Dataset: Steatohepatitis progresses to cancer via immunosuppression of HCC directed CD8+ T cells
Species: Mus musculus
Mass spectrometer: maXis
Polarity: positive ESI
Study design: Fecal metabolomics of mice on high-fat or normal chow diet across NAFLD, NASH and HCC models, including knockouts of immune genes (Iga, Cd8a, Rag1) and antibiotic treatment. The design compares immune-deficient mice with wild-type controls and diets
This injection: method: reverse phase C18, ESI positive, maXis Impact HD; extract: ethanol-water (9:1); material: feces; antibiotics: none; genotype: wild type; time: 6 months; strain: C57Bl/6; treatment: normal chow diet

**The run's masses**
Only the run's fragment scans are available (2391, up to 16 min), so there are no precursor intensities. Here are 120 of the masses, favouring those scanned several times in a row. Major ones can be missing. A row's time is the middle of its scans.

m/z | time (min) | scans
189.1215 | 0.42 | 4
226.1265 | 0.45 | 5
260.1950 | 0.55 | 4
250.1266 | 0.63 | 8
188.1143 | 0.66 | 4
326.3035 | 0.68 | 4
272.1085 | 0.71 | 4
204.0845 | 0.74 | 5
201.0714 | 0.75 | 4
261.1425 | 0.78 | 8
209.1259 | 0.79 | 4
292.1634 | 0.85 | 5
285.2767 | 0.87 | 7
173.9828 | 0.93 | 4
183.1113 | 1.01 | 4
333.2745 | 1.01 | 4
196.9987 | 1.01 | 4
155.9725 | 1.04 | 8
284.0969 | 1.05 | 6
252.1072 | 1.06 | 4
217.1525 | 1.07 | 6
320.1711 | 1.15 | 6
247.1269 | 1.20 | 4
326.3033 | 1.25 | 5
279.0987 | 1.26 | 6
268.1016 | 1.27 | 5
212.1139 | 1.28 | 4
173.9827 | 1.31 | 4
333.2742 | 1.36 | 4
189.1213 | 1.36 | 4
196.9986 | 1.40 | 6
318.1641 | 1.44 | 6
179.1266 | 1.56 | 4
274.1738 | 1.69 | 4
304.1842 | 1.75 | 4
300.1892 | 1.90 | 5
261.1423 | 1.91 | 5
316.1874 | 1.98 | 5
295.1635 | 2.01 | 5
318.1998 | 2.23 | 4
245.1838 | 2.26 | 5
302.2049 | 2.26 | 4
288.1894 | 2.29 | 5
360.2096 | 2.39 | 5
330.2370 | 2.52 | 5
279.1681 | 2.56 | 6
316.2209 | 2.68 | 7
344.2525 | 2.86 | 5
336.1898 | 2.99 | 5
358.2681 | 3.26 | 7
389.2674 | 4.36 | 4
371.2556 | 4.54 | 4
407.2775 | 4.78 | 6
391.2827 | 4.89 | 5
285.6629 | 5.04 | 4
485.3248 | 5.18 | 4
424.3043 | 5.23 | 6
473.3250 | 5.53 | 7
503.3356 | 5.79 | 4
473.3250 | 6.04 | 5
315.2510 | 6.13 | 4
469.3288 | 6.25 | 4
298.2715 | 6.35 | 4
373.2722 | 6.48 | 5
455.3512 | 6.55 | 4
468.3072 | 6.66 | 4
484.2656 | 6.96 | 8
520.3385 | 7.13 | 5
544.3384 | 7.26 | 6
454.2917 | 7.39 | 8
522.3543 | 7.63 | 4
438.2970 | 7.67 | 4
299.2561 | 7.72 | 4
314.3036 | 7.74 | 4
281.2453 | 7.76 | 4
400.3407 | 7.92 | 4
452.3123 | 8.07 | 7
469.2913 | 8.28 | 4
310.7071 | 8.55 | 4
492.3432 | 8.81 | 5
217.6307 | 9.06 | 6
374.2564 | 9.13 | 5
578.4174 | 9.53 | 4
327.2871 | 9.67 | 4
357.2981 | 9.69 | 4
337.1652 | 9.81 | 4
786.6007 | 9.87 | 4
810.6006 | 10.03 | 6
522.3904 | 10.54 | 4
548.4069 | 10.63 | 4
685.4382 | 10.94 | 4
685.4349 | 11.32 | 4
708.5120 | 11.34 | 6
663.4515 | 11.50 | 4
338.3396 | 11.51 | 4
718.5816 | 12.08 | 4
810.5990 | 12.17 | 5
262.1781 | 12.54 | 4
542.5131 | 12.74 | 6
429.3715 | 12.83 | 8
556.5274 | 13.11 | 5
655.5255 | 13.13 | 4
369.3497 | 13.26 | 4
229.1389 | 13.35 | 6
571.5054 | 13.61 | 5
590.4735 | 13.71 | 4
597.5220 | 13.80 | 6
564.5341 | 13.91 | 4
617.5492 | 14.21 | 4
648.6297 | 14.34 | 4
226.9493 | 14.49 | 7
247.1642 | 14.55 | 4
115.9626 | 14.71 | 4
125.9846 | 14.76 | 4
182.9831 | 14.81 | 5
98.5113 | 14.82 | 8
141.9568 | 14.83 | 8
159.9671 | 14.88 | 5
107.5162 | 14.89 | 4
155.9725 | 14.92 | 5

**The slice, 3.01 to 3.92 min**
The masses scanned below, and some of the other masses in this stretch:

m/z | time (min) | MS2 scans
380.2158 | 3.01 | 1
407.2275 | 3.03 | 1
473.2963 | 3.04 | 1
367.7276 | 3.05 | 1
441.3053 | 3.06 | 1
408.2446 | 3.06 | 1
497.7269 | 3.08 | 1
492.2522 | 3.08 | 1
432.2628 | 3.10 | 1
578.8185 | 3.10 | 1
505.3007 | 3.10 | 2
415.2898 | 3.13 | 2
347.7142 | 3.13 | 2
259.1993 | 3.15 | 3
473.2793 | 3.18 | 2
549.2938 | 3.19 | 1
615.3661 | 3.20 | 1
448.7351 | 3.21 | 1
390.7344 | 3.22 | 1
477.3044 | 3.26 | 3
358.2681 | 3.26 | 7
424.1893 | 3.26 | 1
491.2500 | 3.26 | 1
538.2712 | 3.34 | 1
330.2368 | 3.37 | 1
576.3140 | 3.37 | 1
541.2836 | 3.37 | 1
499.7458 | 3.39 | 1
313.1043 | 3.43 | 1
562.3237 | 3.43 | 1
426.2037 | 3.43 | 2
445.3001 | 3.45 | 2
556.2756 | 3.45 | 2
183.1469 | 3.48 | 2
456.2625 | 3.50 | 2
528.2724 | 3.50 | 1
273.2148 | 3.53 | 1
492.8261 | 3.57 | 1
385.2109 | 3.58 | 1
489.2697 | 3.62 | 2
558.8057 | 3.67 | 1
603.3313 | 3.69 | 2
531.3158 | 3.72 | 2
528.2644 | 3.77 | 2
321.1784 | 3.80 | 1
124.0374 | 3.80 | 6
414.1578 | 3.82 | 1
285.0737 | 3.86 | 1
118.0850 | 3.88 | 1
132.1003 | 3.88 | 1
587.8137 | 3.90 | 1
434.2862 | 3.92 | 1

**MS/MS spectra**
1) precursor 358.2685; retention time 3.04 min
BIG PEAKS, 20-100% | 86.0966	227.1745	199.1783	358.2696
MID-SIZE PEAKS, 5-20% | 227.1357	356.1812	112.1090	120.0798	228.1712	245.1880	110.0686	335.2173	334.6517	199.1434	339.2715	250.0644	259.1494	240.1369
Ion formula probably C18H36N3O4+.
Candidates for C18H35N3O4 [M+H]+, with the chance of each: Leu-leu-leu, CC(C)CC(N)C(=O)NC(CC(C)C)C(=O)NC(CC(C)C)C(=O)O 14%; Ile-Ile-Ile, CCC(C)C(N)C(=O)NC(C(=O)NC(C(=O)O)C(C)CC)C(C)CC 12%; Leu-Leu-Ile, CCC(C)C(NC(=O)C(CC(C)C)NC(=O)C(N)CC(C)C)C(=O)O 6%; Leu-Ile-Ile, CCC(C)C(NC(=O)C(NC(=O)C(N)CC(C)C)C(C)CC)C(=O)O 5%; Ile-Ile-Leu, CCC(C)C(N)C(=O)NC(C(=O)NC(CC(C)C)C(=O)O)C(C)CC 4%; none of these 59%
Peaks: 358.2696 = precursor; 245.1880 = C17H25O+; 227.1745 = C12H23N2O2+; 227.1357 = C11H19N2O3+; 199.1783 = C11H23N2O+; 199.1434 = C10H19N2O2+; 120.0798 = C8H10N+; 110.0686 = C5H8N3+; 86.0966 = C5H12N+

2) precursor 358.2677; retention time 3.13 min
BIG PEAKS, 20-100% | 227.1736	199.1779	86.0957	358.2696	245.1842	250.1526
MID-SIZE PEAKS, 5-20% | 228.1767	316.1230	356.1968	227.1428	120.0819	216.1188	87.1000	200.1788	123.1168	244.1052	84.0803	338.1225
C18H36N3O4+; most likely C18H35N3O4 as [M+H]+. No structure assigned.
Candidates for C18H35N3O4 [M+H]+, with the chance of each: Leu-leu-leu, CC(C)CC(N)C(=O)NC(CC(C)C)C(=O)NC(CC(C)C)C(=O)O 14%; Ile-Ile-Ile, CCC(C)C(N)C(=O)NC(C(=O)NC(C(=O)O)C(C)CC)C(C)CC 4%; Ile-Leu-Leu, CCC(C)C(N)C(=O)NC(CC(C)C)C(=O)NC(CC(C)C)C(=O)O 3%; Leu-Ile-Leu, CCC(C)C(NC(=O)C(N)CC(C)C)C(=O)NC(CC(C)C)C(=O)O 3%; none of these 76%
Peaks: 358.2696 = precursor; 245.1842 = C12H25N2O3+; 227.1736 = C12H23N2O2+; 216.1188 = C10H18NO4+; 199.1779 = C11H23N2O+; 123.1168 = C9H15+; 86.0957 = C5H12N+; 84.0803 = C5H10N+

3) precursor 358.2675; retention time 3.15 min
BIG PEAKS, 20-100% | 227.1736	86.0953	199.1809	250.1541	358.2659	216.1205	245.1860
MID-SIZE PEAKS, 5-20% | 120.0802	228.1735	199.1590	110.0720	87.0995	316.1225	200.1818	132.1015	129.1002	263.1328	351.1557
C18H36N3O4+; most likely C18H35N3O4 as [M+H]+. No structure assigned.
Candidates for C18H35N3O4 [M+H]+, with the chance of each: Leu-leu-leu, CC(C)CC(N)C(=O)NC(CC(C)C)C(=O)NC(CC(C)C)C(=O)O 14%; Ile-Ile-Ile, CCC(C)C(N)C(=O)NC(C(=O)NC(C(=O)O)C(C)CC)C(C)CC 4%; Ile-Leu-Leu, CCC(C)C(N)C(=O)NC(CC(C)C)C(=O)NC(CC(C)C)C(=O)O 3%; Leu-Ile-Leu, CCC(C)C(NC(=O)C(N)CC(C)C)C(=O)NC(CC(C)C)C(=O)O 3%; none of these 76%
Peaks: 358.2659 = precursor; 228.1735 = C16H22N+; 227.1736 = C12H23N2O2+; 216.1205 = C10H18NO4+; 199.1809 = C11H23N2O+; 132.1015 = C6H14NO2+; 129.1002 = C6H13N2O+; 120.0802 = C8H10N+; 86.0953 = C5H12N+

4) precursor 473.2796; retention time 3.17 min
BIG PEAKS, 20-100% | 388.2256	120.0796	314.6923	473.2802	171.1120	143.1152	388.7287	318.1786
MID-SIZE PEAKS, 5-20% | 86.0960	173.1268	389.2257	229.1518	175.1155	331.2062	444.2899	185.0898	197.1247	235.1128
Ion formula probably C19H37N8O6+. This spectrum alone may not be enough to confirm it.
Peaks: 473.2802 = precursor; 388.2256 = C15H30N7O5+ loss of C4H7NO; 235.1128 = C6H15N6O4+; 173.1268 = C8H17N2O2+; 171.1120 = C8H15N2O2+; 120.0796 = C8H10N+; 86.0960 = C5H12N+

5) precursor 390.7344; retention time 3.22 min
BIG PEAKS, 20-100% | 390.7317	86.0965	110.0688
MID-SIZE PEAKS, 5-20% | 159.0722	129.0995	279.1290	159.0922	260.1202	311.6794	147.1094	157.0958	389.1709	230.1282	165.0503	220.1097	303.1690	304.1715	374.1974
Low-mass fragments fit 86.0965 C5H12N+.

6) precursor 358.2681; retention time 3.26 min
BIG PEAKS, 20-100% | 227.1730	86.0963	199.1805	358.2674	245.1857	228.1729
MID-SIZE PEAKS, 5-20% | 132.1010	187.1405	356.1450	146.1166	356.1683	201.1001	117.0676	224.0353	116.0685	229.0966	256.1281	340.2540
C18H36N3O4+; most likely C18H35N3O4 as [M+H]+. No structure assigned.
Candidates for C18H35N3O4 [M+H]+, with the chance of each: Leu-leu-leu, CC(C)CC(N)C(=O)NC(CC(C)C)C(=O)NC(CC(C)C)C(=O)O 14%; Ile-Ile-Ile, CCC(C)C(N)C(=O)NC(C(=O)NC(C(=O)O)C(C)CC)C(C)CC 4%; Ile-Leu-Leu, CCC(C)C(N)C(=O)NC(CC(C)C)C(=O)NC(CC(C)C)C(=O)O 3%; Leu-Ile-Leu, CCC(C)C(NC(=O)C(N)CC(C)C)C(=O)NC(CC(C)C)C(=O)O 3%; none of these 76%
Peaks: 358.2674 = precursor; 340.2540 = C18H34N3O3+ loss of H2O; 228.1729 = C16H22N+; 227.1730 = C12H23N2O2+; 199.1805 = C11H23N2O+; 187.1405 = C9H19N2O2+; 146.1166 = C7H16NO2+; 132.1010 = C6H14NO2+; 117.0676 = C9H9+; 116.0685 = C5H10NO2+; 86.0963 = C5H12N+

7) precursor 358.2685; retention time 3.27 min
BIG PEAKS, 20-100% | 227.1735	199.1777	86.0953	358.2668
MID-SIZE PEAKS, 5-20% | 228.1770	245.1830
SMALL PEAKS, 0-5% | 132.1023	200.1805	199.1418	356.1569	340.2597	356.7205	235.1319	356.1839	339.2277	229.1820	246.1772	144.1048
C18H36N3O4+; most likely C18H35N3O4 as [M+H]+. No structure assigned.
Candidates for C18H35N3O4 [M+H]+, with the chance of each: Leu-leu-leu, CC(C)CC(N)C(=O)NC(CC(C)C)C(=O)NC(CC(C)C)C(=O)O 14%; Ile-Ile-Ile, CCC(C)C(N)C(=O)NC(C(=O)NC(C(=O)O)C(C)CC)C(C)CC 4%; Ile-Leu-Leu, CCC(C)C(N)C(=O)NC(CC(C)C)C(=O)NC(CC(C)C)C(=O)O 3%; Leu-Ile-Leu, CCC(C)C(NC(=O)C(N)CC(C)C)C(=O)NC(CC(C)C)C(=O)O 3%; none of these 76%
Peaks: 358.2668 = precursor; 245.1830 = C12H25N2O3+; 227.1735 = C12H23N2O2+; 199.1777 = C11H23N2O+; 132.1023 = C6H14NO2+; 86.0953 = C5H12N+

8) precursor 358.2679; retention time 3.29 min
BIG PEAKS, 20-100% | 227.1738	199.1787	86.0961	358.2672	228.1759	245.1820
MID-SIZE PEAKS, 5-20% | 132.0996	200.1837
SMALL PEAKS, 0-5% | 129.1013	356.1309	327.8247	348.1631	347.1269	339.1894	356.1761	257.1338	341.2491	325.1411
C18H36N3O4+; most likely C18H35N3O4 as [M+H]+. No structure assigned.
Candidates for C18H35N3O4 [M+H]+, with the chance of each: Leu-leu-leu, CC(C)CC(N)C(=O)NC(CC(C)C)C(=O)NC(CC(C)C)C(=O)O 14%; Ile-Ile-Ile, CCC(C)C(N)C(=O)NC(C(=O)NC(C(=O)O)C(C)CC)C(C)CC 4%; Ile-Leu-Leu, CCC(C)C(N)C(=O)NC(CC(C)C)C(=O)NC(CC(C)C)C(=O)O 3%; Leu-Ile-Leu, CCC(C)C(NC(=O)C(N)CC(C)C)C(=O)NC(CC(C)C)C(=O)O 3%; none of these 76%
Peaks: 358.2672 = precursor; 245.1820 = C12H25N2O3+; 227.1738 = C12H23N2O2+; 199.1787 = C11H23N2O+; 132.0996 = C6H14NO2+; 86.0961 = C5H12N+

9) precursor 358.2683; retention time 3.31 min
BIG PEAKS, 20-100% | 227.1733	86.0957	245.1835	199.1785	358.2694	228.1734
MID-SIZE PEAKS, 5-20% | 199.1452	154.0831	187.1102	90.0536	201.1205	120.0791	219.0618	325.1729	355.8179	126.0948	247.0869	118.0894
Ion formula probably C18H36N3O4+.
Candidates for C18H35N3O4 [M+H]+, with the chance of each: Ile-Ile-Ile, CCC(C)C(N)C(=O)NC(C(=O)NC(C(=O)O)C(C)CC)C(C)CC 15%; Leu-leu-leu, CC(C)CC(N)C(=O)NC(CC(C)C)C(=O)NC(CC(C)C)C(=O)O 12%; Leu-Leu-Ile, CCC(C)C(NC(=O)C(CC(C)C)NC(=O)C(N)CC(C)C)C(=O)O 6%; Ile-Leu-Leu, CCC(C)C(N)C(=O)NC(CC(C)C)C(=O)NC(CC(C)C)C(=O)O 5%; Ile-Ile-Leu, CCC(C)C(N)C(=O)NC(C(=O)NC(CC(C)C)C(=O)O)C(C)CC 5%; none of these 57%
Peaks: 358.2694 = precursor; 245.1835 = C12H25N2O3+; 228.1734 = C16H22N+; 227.1733 = C12H23N2O2+; 201.1205 = C9H17N2O3+; 199.1785 = C11H23N2O+; 199.1452 = C15H19+; 187.1102 = C13H15O+; 154.0831 = C8H12NO2+; 120.0791 = C8H10N+; 90.0536 = C3H8NO2+; 86.0957 = C5H12N+

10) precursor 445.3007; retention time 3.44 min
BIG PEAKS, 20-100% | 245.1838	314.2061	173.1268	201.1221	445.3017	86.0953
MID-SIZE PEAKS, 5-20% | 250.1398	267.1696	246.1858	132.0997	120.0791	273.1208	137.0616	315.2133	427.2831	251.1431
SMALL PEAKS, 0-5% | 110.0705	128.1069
C21H41N4O6+; most likely C21H40N4O6 as [M+H]+. No structure assigned.
Peaks: 445.3017 = precursor; 427.2831 = C21H39N4O5+ loss of H2O; 250.1398 = C9H20N3O5+; 245.1838 = C12H25N2O3+; 201.1221 = C9H17N2O3+; 173.1268 = C8H17N2O2+; 128.1069 = C7H14NO+; 120.0791 = C8H10N+; 110.0705 = C5H8N3+; 86.0953 = C5H12N+

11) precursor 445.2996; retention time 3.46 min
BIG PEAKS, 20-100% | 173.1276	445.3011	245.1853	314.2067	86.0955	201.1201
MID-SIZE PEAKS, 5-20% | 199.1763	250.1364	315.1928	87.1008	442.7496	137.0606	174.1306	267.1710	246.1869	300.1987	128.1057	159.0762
Ion formula probably C21H41N4O6+.
Peaks: 445.3011 = precursor; 250.1364 = C9H20N3O5+; 245.1853 = C12H25N2O3+; 201.1201 = C9H17N2O3+; 173.1276 = C8H17N2O2+; 159.0762 = C6H11N2O3+; 128.1057 = C7H14NO+; 86.0955 = C5H12N+

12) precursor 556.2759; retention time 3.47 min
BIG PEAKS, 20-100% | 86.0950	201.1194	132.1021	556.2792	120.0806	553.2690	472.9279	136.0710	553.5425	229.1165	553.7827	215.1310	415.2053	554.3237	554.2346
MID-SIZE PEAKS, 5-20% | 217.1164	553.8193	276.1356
Low-mass fragments fit 86.0950 C5H12N+.

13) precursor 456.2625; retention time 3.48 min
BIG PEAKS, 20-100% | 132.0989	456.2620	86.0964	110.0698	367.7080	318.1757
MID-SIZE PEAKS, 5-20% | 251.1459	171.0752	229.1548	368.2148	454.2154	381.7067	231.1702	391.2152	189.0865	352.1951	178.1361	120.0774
Low-mass fragments fit 86.0964 C5H12N+.

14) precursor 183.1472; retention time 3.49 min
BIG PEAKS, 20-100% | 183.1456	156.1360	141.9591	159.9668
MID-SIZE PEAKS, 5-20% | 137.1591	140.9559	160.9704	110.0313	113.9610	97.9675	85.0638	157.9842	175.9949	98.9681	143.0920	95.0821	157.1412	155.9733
Composition C10H19N2O+; not identified further. A better scan would help confirm this.

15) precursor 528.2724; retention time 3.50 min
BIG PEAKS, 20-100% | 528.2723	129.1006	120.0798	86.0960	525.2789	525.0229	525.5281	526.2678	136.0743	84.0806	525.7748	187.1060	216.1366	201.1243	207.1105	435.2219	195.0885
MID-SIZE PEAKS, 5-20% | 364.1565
Low-mass fragments fit 86.0960 C5H12N+, 84.0806 C5H10N+.

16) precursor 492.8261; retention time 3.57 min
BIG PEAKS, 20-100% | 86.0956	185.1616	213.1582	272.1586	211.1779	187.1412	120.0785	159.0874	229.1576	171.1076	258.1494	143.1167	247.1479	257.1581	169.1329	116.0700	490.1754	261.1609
Low-mass fragments fit 116.0700 C5H10NO2+, 86.0956 C5H12N+.

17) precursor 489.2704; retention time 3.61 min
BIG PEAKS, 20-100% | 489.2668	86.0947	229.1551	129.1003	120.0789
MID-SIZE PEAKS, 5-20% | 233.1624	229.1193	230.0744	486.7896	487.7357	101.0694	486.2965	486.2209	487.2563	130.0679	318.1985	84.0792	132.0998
Low-mass fragments fit 101.0694 C4H9N2O+, 86.0947 C5H12N+, 84.0792 C5H10N+.

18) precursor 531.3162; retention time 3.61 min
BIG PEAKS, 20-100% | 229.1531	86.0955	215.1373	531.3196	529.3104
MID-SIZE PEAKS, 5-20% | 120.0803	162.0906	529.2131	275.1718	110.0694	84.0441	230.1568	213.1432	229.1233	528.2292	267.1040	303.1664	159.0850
Low-mass fragments fit 86.0955 C5H12N+.

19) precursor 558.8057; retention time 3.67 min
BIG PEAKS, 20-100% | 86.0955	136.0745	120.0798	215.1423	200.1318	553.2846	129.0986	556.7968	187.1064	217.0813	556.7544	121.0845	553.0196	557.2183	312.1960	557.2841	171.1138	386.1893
Low-mass fragments fit 86.0955 C5H12N+.

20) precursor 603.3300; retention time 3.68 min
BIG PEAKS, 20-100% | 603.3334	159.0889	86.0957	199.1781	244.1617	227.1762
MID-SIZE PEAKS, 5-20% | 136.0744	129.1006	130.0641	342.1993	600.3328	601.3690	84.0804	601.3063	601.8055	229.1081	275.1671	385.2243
Low-mass fragments fit 86.0957 C5H12N+, 84.0804 C5H10N+.

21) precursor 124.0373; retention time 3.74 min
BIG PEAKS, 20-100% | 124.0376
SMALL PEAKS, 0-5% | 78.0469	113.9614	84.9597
Composition C6H6NO2+; not identified further. A better scan would help confirm this.

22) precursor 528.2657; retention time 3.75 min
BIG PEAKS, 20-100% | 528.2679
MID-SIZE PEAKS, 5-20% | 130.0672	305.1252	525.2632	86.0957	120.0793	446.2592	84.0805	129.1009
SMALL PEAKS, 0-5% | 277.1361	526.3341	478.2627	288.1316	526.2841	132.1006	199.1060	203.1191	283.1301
Low-mass fragments fit 86.0957 C5H12N+, 84.0805 C5H10N+.

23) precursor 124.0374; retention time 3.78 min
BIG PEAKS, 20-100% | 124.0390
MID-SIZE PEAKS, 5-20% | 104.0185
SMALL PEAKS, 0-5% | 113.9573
Composition C6H6NO2+; not identified further. A better scan would help confirm this.

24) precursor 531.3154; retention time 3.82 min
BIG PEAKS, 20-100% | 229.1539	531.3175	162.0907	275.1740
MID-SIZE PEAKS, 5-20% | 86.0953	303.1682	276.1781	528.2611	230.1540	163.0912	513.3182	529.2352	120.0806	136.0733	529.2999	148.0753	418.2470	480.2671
Ion formula probably C28H43N4O6+. A better scan would help confirm this.
Peaks: 531.3175 = precursor; 418.2470 = C26H32N3O2+; 303.1682 = C17H23N2O3+; 230.1540 = C15H20NO+; 229.1539 = C11H21N2O3+; 162.0907 = C10H12NO+; 148.0753 = C9H10NO+; 120.0806 = C8H10N+; 86.0953 = C5H12N+

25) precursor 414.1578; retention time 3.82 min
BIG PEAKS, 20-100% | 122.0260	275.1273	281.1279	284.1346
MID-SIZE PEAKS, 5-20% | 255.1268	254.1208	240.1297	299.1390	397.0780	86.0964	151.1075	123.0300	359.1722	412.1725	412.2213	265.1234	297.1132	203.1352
Low-mass fragments fit 86.0964 C5H12N+.

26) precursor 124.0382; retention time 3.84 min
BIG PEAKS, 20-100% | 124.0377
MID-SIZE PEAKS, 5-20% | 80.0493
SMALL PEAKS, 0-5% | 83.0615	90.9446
[M+H]+ of C6H5NO2, probably nicotinic acid, O=C(O)c1cccnc1. Class: Pyridines and derivatives. A better scan would help confirm this.
Candidates for C6H5NO2 [M+H]+, with the chance of each: nicotinic acid, O=C(O)c1cccnc1 74%; Isonicotinic acid, O=C(O)c1ccncc1 7%; none of these 19%
Peaks: 124.0377 = precursor; 80.0493 = C5H6N+ loss of CO2

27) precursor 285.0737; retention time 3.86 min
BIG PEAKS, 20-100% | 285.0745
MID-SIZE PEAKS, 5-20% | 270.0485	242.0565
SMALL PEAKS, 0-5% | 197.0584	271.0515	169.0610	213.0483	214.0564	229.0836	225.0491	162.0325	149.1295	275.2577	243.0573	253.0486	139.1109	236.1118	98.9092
C16H13O5+; most likely C16H12O5 as [M+H]+. No structure assigned.
Peaks: 285.0745 = precursor; 253.0486 = C15H9O4+ loss of CH4O; 229.0836 = C14H13O3+ loss of C2O2; 197.0584 = C13H9O2+ loss of C3H4O3

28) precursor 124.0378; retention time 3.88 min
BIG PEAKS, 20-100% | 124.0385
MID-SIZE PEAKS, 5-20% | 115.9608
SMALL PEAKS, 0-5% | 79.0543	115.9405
Ion formula probably C6H6NO2+. A better scan would help confirm this.

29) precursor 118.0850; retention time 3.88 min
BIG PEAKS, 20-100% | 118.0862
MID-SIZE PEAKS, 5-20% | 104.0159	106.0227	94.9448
Ion formula probably C5H12NO2+.

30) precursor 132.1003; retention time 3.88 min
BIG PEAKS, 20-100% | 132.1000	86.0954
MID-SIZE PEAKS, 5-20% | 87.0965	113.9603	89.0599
Tentatively Leucine, CC(C)CC(N)C(=O)O or a related isomer (C6H13NO2, [M+H]+). Class: Carboxylic acids and derivatives.
Peaks: 132.1000 = precursor; 89.0599 = C4H9O2+ loss of C2H5N; 86.0954 = C5H12N+ loss of CH2O2

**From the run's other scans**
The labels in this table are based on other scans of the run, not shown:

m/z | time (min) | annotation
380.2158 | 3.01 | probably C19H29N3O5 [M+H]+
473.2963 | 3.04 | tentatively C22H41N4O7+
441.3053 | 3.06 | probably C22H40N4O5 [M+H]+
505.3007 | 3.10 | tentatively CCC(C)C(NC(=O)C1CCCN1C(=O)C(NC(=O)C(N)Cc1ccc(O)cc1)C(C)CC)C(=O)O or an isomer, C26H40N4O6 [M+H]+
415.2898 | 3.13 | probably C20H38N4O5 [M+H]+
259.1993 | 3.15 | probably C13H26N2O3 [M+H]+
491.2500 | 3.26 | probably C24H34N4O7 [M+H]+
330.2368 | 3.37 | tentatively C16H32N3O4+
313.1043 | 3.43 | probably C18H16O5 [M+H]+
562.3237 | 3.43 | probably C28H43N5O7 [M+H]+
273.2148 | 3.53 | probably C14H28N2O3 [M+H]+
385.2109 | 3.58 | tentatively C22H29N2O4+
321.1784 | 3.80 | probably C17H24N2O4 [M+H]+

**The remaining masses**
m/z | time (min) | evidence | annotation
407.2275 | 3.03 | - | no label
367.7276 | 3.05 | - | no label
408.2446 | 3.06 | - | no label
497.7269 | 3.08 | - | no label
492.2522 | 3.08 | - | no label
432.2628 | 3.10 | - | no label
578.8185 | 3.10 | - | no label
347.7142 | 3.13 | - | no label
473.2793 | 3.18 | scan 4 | tentatively C19H37N8O6+
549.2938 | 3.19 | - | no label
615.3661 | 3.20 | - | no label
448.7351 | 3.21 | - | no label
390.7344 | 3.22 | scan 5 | no label
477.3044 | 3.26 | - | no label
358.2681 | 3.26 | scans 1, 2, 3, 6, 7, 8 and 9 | probably C18H35N3O4 [M+H]+
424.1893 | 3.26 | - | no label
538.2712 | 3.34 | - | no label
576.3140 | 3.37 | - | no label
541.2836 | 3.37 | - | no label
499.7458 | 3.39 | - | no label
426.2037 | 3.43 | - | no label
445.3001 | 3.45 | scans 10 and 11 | probably C21H40N4O6 [M+H]+
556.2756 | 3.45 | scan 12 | no label
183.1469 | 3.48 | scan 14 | probably C10H19N2O+
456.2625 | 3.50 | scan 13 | no label
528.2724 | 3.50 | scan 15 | no label
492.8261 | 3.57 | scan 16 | no label
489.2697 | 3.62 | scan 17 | no label
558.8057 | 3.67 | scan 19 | no label
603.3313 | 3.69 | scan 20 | no label
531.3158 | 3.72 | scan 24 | tentatively C28H43N4O6+
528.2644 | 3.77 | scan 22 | no label
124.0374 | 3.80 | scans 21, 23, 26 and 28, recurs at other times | likely nicotinic acid, C6H5NO2 [M+H]+ (perhaps background, or a peak's tail)
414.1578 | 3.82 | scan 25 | no label
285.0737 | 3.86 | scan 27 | probably C16H12O5 [M+H]+
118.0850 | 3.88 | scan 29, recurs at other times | tentatively C5H12NO2+ (perhaps background, or a peak's tail)
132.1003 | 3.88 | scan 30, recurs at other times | tentatively Leucine or an isomer, C6H13NO2 [M+H]+ (perhaps background, or a peak's tail)
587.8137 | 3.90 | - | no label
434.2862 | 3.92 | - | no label